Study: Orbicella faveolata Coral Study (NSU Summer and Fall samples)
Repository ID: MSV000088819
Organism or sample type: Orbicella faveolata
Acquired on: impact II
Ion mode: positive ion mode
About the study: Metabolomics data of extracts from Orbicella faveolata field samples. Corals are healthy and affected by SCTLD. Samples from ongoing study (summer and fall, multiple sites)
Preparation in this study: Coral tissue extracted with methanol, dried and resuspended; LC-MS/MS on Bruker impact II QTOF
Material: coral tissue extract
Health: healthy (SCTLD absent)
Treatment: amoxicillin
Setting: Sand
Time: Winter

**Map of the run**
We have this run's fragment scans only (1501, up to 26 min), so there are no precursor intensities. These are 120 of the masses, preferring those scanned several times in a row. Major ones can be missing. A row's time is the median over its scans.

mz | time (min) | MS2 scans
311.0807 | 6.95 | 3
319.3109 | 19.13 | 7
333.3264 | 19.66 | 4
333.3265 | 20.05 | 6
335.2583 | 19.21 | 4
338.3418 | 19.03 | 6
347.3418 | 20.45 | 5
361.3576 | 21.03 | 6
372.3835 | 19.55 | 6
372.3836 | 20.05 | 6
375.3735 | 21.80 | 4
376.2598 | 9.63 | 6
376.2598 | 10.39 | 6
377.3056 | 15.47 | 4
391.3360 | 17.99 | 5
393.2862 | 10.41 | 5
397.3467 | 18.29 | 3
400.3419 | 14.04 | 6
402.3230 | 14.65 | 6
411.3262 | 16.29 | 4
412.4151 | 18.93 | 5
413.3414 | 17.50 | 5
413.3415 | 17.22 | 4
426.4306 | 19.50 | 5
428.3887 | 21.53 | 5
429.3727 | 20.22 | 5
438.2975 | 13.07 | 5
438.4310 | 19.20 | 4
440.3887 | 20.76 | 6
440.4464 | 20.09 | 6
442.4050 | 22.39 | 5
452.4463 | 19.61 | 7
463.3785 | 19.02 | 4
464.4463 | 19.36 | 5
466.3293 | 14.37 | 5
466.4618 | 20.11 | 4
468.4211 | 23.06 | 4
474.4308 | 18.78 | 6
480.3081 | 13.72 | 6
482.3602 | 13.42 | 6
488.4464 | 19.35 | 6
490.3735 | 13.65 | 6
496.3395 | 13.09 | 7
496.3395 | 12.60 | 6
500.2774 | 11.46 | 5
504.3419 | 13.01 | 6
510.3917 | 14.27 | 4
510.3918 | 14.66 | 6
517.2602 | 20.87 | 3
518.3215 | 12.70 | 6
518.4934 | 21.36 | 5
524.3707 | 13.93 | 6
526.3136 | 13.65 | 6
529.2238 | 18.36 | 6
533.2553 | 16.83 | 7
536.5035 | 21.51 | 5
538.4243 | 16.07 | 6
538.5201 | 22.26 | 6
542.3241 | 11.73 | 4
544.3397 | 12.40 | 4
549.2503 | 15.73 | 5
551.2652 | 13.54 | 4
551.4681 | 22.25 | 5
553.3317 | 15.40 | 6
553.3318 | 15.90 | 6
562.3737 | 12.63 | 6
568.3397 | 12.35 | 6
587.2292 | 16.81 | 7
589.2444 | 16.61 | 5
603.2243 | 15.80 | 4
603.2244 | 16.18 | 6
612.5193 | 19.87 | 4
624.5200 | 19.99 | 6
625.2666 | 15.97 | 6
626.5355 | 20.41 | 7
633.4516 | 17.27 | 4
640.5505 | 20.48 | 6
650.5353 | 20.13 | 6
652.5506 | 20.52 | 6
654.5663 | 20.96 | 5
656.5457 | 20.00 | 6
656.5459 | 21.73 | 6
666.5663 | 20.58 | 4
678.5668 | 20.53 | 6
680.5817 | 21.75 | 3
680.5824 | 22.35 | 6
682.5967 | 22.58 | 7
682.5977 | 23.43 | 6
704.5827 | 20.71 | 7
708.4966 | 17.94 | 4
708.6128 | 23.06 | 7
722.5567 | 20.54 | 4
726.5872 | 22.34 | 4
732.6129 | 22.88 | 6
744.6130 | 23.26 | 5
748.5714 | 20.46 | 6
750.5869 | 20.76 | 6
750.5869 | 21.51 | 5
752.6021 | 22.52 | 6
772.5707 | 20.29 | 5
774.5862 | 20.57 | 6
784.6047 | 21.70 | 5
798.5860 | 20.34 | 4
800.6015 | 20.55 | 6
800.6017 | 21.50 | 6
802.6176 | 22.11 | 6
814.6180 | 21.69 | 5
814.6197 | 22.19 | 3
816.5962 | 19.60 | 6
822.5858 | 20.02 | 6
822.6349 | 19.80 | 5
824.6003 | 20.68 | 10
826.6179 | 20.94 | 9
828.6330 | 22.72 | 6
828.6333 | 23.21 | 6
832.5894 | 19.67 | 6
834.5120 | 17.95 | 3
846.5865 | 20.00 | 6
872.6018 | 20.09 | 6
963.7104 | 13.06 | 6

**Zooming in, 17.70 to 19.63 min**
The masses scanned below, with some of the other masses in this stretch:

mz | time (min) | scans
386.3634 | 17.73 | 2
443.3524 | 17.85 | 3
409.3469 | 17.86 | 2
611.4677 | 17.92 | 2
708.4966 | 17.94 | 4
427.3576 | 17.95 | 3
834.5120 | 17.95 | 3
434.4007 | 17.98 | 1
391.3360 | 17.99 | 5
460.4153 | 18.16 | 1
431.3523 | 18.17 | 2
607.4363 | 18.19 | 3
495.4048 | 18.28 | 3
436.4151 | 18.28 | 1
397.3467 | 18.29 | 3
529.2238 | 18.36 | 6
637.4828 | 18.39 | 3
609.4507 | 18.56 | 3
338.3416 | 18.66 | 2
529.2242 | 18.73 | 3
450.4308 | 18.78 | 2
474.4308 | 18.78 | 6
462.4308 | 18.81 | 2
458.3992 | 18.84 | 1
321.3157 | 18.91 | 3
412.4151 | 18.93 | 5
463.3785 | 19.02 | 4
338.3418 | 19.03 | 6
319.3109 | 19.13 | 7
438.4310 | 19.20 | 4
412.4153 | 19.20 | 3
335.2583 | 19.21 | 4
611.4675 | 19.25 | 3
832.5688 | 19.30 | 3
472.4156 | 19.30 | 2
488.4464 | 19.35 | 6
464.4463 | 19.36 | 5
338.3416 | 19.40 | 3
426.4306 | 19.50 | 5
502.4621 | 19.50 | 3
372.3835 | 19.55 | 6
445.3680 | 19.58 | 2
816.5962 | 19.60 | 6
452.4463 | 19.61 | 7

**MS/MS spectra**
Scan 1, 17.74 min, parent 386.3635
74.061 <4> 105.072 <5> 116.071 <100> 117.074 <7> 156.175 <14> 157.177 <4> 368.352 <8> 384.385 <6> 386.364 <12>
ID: Ion C23H48NO3+, likely [M+H]+ of C23H47NO3; structure open. Confidence 0.97.
Fragment ions:
  m/z 386.364 C23H48NO3+ (precursor)
  m/z 368.352 C23H46NO2+
  m/z 156.175 C10H22N+
  m/z 116.071 C5H10NO2+
  m/z 74.061 C3H8NO+

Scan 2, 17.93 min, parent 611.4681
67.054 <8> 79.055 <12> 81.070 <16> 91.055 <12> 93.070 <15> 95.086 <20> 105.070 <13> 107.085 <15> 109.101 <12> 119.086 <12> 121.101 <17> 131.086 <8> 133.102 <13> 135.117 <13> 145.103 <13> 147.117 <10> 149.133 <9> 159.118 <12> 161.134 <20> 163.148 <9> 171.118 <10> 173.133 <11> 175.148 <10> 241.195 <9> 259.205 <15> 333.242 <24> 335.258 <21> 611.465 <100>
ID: Ion C39H63O5+, likely [M+H]+ of C39H62O5; structure open. Confidence 0.92.
Fragment ions:
  m/z 611.465 C39H63O5+ (precursor)
  m/z 335.258 C21H35O3+
  m/z 333.242 C21H33O3+
  m/z 259.205 C18H27O+
  m/z 241.195 C18H25+
  m/z 175.148 C13H19+
  m/z 173.133 C13H17+
  m/z 171.118 C13H15+
  m/z 163.148 C12H19+
  m/z 161.134 C12H17+
  m/z 159.118 C12H15+
  m/z 149.133 C11H17+
  m/z 147.117 C11H15+
  m/z 135.117 C10H15+
  m/z 133.102 C10H13+
  m/z 131.086 C10H11+
  m/z 121.101 C9H13+
  m/z 119.086 C9H11+
  m/z 109.101 C8H13+
  m/z 107.085 C8H11+
  m/z 105.070 C8H9+
  m/z 95.086 C7H11+
  m/z 93.070 C7H9+
  m/z 91.055 C7H7+
  m/z 81.070 C6H9+
  m/z 79.055 C6H7+
  m/z 67.054 C5H7+

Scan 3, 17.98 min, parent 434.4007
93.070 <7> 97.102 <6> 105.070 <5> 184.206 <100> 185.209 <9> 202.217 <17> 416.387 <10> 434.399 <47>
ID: Best ion formula, uncertain: C28H52NO2+. Confidence 0.50.
Fragment ions:
  m/z 434.399 C28H52NO2+ (precursor)
  m/z 202.217 C12H28NO+
  m/z 184.206 C12H26N+
  m/z 105.070 C8H9+
  m/z 97.102 C7H13+
  m/z 93.070 C7H9+

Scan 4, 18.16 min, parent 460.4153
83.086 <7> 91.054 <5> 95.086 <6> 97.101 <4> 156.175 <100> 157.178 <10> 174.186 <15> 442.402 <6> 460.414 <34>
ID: Best ion formula, uncertain: C30H54NO2+. Confidence 0.58.
Fragment ions:
  m/z 460.414 C30H54NO2+ (precursor)
  m/z 174.186 C10H24NO+
  m/z 156.175 C10H22N+
  m/z 95.086 C7H11+
  m/z 91.054 C7H7+
  m/z 83.086 C6H11+

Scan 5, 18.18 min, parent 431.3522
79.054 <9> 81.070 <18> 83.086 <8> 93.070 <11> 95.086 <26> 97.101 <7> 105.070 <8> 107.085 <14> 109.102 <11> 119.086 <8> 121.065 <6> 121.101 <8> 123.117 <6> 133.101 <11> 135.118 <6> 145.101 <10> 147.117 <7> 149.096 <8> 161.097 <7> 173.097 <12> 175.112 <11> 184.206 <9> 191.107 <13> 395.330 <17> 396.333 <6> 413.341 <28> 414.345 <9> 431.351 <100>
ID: Ion C28H47O3+, likely [M+H]+ of C28H46O3; structure open. Confidence 0.87.
Fragment ions:
  m/z 431.351 C28H47O3+ (precursor)
  m/z 413.341 C28H45O2+
  m/z 395.330 C28H43O+
  m/z 191.107 C12H15O2+
  m/z 175.112 C12H15O+
  m/z 173.097 C12H13O+
  m/z 149.096 C10H13O+
  m/z 147.117 C11H15+
  m/z 145.101 C11H13+
  m/z 135.118 C10H15+
  m/z 133.101 C10H13+
  m/z 123.117 C9H15+
  m/z 121.101 C9H13+
  m/z 121.065 C8H9O+
  m/z 119.086 C9H11+
  m/z 109.102 C8H13+
  m/z 107.085 C8H11+
  m/z 105.070 C8H9+
  m/z 97.101 C7H13+
  m/z 95.086 C7H11+
  m/z 93.070 C7H9+
  m/z 83.086 C6H11+
  m/z 81.070 C6H9+
  m/z 79.054 C6H7+
Possible structures for C28H46O3 [M+H]+ (probability):
  CCC1(O)CCC2(C)C(=CC(=O)C3C2CCC2(C)C(C(C)CCC(C)(C)O)CCC32)C1: 8%
  CC(CO)CCCC(C)C1CCC2(C)C3C(=O)C=C4CC(O)CCC4(C)C3CCC12C: 5%
  CC(C)C(C)CCC(C)C1CCC2C1(C)CCC1C23C=CC2(CC(O)CCC12C)OO3: 3%
  none of these: 84%

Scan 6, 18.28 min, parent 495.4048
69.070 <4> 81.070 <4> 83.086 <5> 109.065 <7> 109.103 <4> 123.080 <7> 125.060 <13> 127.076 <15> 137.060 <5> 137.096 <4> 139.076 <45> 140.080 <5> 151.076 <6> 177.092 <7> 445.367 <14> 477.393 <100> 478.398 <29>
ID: Ion C30H55O5+, likely [M+H]+ of C30H54O5; structure open. Confidence 0.84.
Fragment ions:
  m/z 477.393 C30H53O4+
  m/z 445.367 C29H49O3+
  m/z 177.092 C11H13O2+
  m/z 151.076 C9H11O2+
  m/z 139.076 C8H11O2+
  m/z 137.096 C9H13O+
  m/z 137.060 C8H9O2+
  m/z 127.076 C7H11O2+
  m/z 125.060 C7H9O2+
  m/z 123.080 C8H11O+
  m/z 109.065 C7H9O+
  m/z 83.086 C6H11+
  m/z 81.070 C6H9+

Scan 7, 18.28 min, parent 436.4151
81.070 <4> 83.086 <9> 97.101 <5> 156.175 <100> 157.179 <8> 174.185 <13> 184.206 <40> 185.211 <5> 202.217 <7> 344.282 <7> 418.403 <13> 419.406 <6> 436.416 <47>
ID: Composition C28H54NO2+; not identified further. Confidence 0.99.
Fragment ions:
  m/z 436.416 C28H54NO2+ (precursor)
  m/z 202.217 C12H28NO+
  m/z 184.206 C12H26N+
  m/z 174.185 C10H24NO+
  m/z 156.175 C10H22N+
  m/z 97.101 C7H13+
  m/z 83.086 C6H11+
  m/z 81.070 C6H9+

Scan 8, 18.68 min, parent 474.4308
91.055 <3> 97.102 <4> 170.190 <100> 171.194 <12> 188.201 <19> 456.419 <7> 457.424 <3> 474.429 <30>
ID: Level 4: C31H55NO2 | [M+H]+.
Fragment ions:
  m/z 474.429 C31H56NO2+ (precursor)
  m/z 456.419 C31H54NO+
  m/z 188.201 C11H26NO+
  m/z 170.190 C11H24N+
  m/z 97.102 C7H13+

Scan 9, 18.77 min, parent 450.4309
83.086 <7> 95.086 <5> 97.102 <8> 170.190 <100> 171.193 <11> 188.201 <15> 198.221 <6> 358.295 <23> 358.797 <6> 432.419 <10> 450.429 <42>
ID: Best ion formula, uncertain: C29H56NO2+. Confidence 0.75.
Fragment ions:
  m/z 450.429 C29H56NO2+ (precursor)
  m/z 432.419 C29H54NO+
  m/z 188.201 C11H26NO+
  m/z 170.190 C11H24N+
  m/z 97.102 C7H13+
  m/z 95.086 C7H11+
  m/z 83.086 C6H11+

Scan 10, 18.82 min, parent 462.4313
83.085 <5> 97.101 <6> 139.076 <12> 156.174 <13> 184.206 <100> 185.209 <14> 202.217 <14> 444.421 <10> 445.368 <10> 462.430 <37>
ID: Best ion formula, uncertain: C30H56NO2+. Confidence 0.89.
Fragment ions:
  m/z 462.430 C30H56NO2+ (precursor)
  m/z 444.421 C30H54NO+
  m/z 202.217 C12H28NO+
  m/z 184.206 C12H26N+
  m/z 156.174 C10H22N+
  m/z 139.076 C8H11O2+
  m/z 97.101 C7H13+
  m/z 83.085 C6H11+

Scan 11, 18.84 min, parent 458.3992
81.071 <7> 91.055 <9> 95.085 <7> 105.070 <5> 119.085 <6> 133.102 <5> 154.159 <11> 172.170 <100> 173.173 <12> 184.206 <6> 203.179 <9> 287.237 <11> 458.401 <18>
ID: Formula only (level 4): C30H51NO2, [M+H]+.
Fragment ions:
  m/z 458.401 C30H52NO2+ (precursor)
  m/z 287.237 C20H31O+
  m/z 203.179 C15H23+
  m/z 184.206 C12H26N+
  m/z 172.170 C10H22NO+
  m/z 154.159 C10H20N+
  m/z 133.102 C10H13+
  m/z 119.085 C9H11+
  m/z 105.070 C8H9+
  m/z 95.085 C7H11+
  m/z 91.055 C7H7+
  m/z 81.071 C6H9+

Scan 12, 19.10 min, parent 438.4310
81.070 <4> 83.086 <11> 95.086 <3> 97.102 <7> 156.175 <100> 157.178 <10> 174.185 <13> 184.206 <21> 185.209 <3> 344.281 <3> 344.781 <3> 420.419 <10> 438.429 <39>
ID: Composition C28H56NO2+; not identified further. Confidence 0.98.
Fragment ions:
  m/z 438.429 C28H56NO2+ (precursor)
  m/z 420.419 C28H54NO+
  m/z 184.206 C12H26N+
  m/z 174.185 C10H24NO+
  m/z 156.175 C10H22N+
  m/z 97.102 C7H13+
  m/z 83.086 C6H11+

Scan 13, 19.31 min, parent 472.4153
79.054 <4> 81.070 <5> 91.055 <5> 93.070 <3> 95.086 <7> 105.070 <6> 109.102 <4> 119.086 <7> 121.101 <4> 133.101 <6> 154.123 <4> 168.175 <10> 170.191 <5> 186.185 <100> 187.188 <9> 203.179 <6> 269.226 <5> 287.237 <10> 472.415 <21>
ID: Formula C31H53NO2 ([M+H]+), rings plus double bonds: 6. No structure assigned.
Fragment ions:
  m/z 472.415 C31H54NO2+ (precursor)
  m/z 287.237 C20H31O+
  m/z 269.226 C20H29+
  m/z 186.185 C11H24NO+
  m/z 170.191 C11H24N+
  m/z 168.175 C11H22N+
  m/z 133.101 C10H13+
  m/z 119.086 C9H11+
  m/z 109.102 C8H13+
  m/z 105.070 C8H9+
  m/z 95.086 C7H11+
  m/z 91.055 C7H7+
  m/z 81.070 C6H9+
  m/z 79.054 C6H7+

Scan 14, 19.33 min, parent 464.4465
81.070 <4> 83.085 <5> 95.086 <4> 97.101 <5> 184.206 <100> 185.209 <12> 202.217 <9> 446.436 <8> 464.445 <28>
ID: Best ion formula, uncertain: C30H58NO2+. Confidence 0.53.
Fragment ions:
  m/z 464.445 C30H58NO2+ (precursor)
  m/z 446.436 C30H56NO+
  m/z 202.217 C12H28NO+
  m/z 184.206 C12H26N+
  m/z 97.101 C7H13+
  m/z 83.085 C6H11+

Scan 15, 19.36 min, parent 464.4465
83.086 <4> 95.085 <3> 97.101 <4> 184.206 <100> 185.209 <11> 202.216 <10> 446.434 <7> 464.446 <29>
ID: Best ion formula, uncertain: C30H58NO2+. Confidence 0.53.
Fragment ions:
  m/z 464.446 C30H58NO2+ (precursor)
  m/z 202.216 C12H28NO+
  m/z 184.206 C12H26N+
  m/z 97.101 C7H13+

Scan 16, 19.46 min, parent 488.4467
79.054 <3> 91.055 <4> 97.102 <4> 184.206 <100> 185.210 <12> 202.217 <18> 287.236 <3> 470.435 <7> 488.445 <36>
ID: Best ion formula, uncertain: C32H58NO2+. Confidence 0.83.
Fragment ions:
  m/z 488.445 C32H58NO2+ (precursor)
  m/z 470.435 C32H56NO+
  m/z 202.217 C12H28NO+
  m/z 184.206 C12H26N+
  m/z 97.102 C7H13+
  m/z 91.055 C7H7+

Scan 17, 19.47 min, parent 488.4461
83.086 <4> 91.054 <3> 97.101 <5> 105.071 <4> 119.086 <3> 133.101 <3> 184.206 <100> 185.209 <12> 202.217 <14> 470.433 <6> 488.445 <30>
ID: Best ion formula, uncertain: C32H58NO2+. Confidence 0.83.
Fragment ions:
  m/z 488.445 C32H58NO2+ (precursor)
  m/z 202.217 C12H28NO+
  m/z 184.206 C12H26N+
  m/z 105.071 C8H9+
  m/z 97.101 C7H13+

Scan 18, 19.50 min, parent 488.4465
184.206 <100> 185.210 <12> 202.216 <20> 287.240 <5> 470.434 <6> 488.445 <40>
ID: Best ion formula, uncertain: C32H58NO2+. Confidence 0.83.
Fragment ions:
  m/z 488.445 C32H58NO2+ (precursor)
  m/z 202.216 C12H28NO+
  m/z 184.206 C12H26N+

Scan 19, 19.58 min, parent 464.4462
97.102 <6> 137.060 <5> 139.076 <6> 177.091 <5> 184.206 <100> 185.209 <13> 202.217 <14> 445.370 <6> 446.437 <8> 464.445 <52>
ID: Best ion formula, uncertain: C30H58NO2+. Confidence 0.53.
Fragment ions:
  m/z 464.445 C30H58NO2+ (precursor)
  m/z 446.437 C30H56NO+
  m/z 202.217 C12H28NO+
  m/z 184.206 C12H26N+
  m/z 139.076 C8H11O2+
  m/z 137.060 C8H9O2+
  m/z 97.102 C7H13+

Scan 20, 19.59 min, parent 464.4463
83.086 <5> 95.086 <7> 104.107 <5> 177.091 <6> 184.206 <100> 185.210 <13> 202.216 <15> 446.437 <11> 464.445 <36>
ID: Best ion formula, uncertain: C30H58NO2+. Confidence 0.53.
Fragment ions:
  m/z 464.445 C30H58NO2+ (precursor)
  m/z 446.437 C30H56NO+
  m/z 202.216 C12H28NO+
  m/z 184.206 C12H26N+
  m/z 104.107 C5H14NO+
  m/z 95.086 C7H11+
  m/z 83.086 C6H11+

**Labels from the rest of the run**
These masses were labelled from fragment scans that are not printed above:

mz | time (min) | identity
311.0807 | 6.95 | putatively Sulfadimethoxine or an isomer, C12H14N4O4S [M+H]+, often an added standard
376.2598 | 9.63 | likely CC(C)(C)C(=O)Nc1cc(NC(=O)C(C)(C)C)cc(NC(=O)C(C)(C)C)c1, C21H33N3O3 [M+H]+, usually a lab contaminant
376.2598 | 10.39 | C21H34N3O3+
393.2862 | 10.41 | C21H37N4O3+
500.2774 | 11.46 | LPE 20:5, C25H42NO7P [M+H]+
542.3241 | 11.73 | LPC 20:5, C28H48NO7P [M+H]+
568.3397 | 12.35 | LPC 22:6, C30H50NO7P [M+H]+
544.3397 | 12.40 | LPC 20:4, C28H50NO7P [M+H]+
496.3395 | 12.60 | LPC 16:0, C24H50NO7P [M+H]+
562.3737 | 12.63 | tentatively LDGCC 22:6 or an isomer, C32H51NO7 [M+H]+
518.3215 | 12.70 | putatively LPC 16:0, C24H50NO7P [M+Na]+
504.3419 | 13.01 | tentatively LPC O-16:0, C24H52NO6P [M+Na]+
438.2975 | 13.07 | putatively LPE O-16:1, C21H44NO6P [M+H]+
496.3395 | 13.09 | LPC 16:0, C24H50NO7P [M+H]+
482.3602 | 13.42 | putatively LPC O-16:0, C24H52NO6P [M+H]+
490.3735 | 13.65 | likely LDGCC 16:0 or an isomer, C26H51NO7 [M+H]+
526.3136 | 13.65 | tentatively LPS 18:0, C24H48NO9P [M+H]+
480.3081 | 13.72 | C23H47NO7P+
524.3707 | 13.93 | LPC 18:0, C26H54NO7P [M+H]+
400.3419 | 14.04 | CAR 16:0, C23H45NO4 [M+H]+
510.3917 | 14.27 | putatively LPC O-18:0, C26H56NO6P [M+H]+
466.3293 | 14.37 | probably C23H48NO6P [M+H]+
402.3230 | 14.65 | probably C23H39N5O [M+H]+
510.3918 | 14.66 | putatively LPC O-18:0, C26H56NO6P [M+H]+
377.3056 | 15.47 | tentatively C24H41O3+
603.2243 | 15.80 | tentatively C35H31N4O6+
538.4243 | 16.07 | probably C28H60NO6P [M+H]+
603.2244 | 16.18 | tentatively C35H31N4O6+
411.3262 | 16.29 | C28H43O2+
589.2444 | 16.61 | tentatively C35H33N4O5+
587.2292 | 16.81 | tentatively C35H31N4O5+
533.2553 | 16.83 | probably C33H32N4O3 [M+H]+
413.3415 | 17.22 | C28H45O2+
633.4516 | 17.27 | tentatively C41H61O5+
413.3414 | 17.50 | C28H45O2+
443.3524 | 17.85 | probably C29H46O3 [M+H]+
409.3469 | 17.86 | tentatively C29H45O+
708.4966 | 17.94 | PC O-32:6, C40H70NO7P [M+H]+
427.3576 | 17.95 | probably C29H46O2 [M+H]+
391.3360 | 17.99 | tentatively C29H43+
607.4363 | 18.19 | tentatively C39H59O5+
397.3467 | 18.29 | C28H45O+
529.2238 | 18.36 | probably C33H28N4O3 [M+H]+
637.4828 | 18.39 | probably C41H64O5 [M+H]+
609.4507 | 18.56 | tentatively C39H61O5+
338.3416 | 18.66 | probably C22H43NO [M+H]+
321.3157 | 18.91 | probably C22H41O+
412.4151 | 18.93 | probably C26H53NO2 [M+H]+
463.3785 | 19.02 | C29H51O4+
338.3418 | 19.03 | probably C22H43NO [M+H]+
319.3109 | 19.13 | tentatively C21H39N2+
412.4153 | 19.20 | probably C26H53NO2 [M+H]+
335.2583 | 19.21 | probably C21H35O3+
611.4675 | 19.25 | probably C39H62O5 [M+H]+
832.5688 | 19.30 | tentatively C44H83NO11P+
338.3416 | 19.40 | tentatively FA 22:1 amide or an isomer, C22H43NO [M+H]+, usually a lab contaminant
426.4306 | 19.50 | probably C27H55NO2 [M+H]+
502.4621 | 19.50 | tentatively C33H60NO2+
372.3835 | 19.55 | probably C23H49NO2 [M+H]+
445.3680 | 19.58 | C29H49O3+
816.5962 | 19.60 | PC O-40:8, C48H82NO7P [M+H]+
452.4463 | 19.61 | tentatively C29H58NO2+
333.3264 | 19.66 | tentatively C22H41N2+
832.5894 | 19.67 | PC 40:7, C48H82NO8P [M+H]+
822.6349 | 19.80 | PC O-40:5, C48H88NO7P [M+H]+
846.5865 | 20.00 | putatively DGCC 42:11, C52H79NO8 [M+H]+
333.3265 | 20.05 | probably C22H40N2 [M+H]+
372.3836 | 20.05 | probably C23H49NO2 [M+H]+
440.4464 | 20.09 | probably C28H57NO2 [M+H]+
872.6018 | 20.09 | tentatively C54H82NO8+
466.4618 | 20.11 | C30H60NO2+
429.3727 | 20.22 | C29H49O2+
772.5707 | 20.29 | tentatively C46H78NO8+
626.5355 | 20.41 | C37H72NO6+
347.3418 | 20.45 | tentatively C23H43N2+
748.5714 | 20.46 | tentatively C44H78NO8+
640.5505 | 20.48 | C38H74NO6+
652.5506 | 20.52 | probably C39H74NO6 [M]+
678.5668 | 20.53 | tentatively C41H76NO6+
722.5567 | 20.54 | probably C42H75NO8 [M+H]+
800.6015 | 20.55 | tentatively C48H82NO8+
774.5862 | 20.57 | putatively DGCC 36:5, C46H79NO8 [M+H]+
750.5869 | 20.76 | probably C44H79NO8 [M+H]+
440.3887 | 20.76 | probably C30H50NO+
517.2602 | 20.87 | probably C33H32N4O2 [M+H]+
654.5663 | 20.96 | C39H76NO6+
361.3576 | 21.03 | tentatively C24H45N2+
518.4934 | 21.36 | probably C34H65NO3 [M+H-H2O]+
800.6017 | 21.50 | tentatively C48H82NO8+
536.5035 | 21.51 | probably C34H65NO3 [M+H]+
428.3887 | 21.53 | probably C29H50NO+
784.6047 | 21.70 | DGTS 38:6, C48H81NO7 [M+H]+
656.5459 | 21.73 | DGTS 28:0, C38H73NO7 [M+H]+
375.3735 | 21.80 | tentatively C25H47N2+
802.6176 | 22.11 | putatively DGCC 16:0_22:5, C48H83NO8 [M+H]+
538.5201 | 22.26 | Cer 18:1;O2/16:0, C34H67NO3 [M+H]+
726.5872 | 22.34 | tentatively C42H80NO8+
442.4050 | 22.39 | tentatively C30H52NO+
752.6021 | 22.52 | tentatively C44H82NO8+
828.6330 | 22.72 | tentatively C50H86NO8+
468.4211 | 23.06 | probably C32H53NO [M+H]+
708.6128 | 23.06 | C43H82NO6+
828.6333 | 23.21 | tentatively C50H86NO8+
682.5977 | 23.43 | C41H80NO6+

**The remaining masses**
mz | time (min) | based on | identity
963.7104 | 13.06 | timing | probably [2M+H]+ of the molecule that gives 504.3419 (tentatively LPC O-16:0)
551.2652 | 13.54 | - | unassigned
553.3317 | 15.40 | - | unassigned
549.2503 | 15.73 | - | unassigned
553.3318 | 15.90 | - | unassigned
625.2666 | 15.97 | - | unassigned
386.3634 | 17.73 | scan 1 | probably C23H47NO3 [M+H]+
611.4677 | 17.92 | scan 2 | probably C39H62O5 [M+H]+
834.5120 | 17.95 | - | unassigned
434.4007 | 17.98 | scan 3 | tentatively C28H52NO2+
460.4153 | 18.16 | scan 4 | tentatively C30H54NO2+
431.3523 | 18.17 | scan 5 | probably C28H46O3 [M+H]+
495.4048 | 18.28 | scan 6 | probably C30H54O5 [M+H]+
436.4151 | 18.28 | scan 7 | C28H54NO2+
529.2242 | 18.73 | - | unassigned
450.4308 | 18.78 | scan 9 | tentatively C29H56NO2+
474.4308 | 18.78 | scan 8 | probably C31H55NO2 [M+H]+
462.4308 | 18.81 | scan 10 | tentatively C30H56NO2+
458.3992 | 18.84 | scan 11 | probably C30H51NO2 [M+H]+
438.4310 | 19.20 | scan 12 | C28H56NO2+
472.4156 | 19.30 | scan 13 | probably C31H53NO2 [M+H]+
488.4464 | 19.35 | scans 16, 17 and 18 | tentatively C32H58NO2+
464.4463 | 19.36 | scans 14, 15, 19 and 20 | tentatively C30H58NO2+
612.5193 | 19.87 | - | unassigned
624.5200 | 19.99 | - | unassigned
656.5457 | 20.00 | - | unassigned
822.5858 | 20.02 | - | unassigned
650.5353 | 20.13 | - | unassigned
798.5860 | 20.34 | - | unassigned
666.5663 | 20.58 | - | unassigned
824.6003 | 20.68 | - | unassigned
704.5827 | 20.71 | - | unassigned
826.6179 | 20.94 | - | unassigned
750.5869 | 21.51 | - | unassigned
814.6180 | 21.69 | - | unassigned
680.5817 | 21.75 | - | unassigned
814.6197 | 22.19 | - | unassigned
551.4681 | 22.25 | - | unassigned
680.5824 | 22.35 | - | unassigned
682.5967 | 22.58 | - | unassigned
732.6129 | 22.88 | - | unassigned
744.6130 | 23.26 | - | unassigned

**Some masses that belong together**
- At 13.01 min, 2 masses probably come from one molecule, tentatively LPC O-16:0 (C24H52NO6P): 504.3419 [M+Na]+ and 963.7104 [2M+H]+.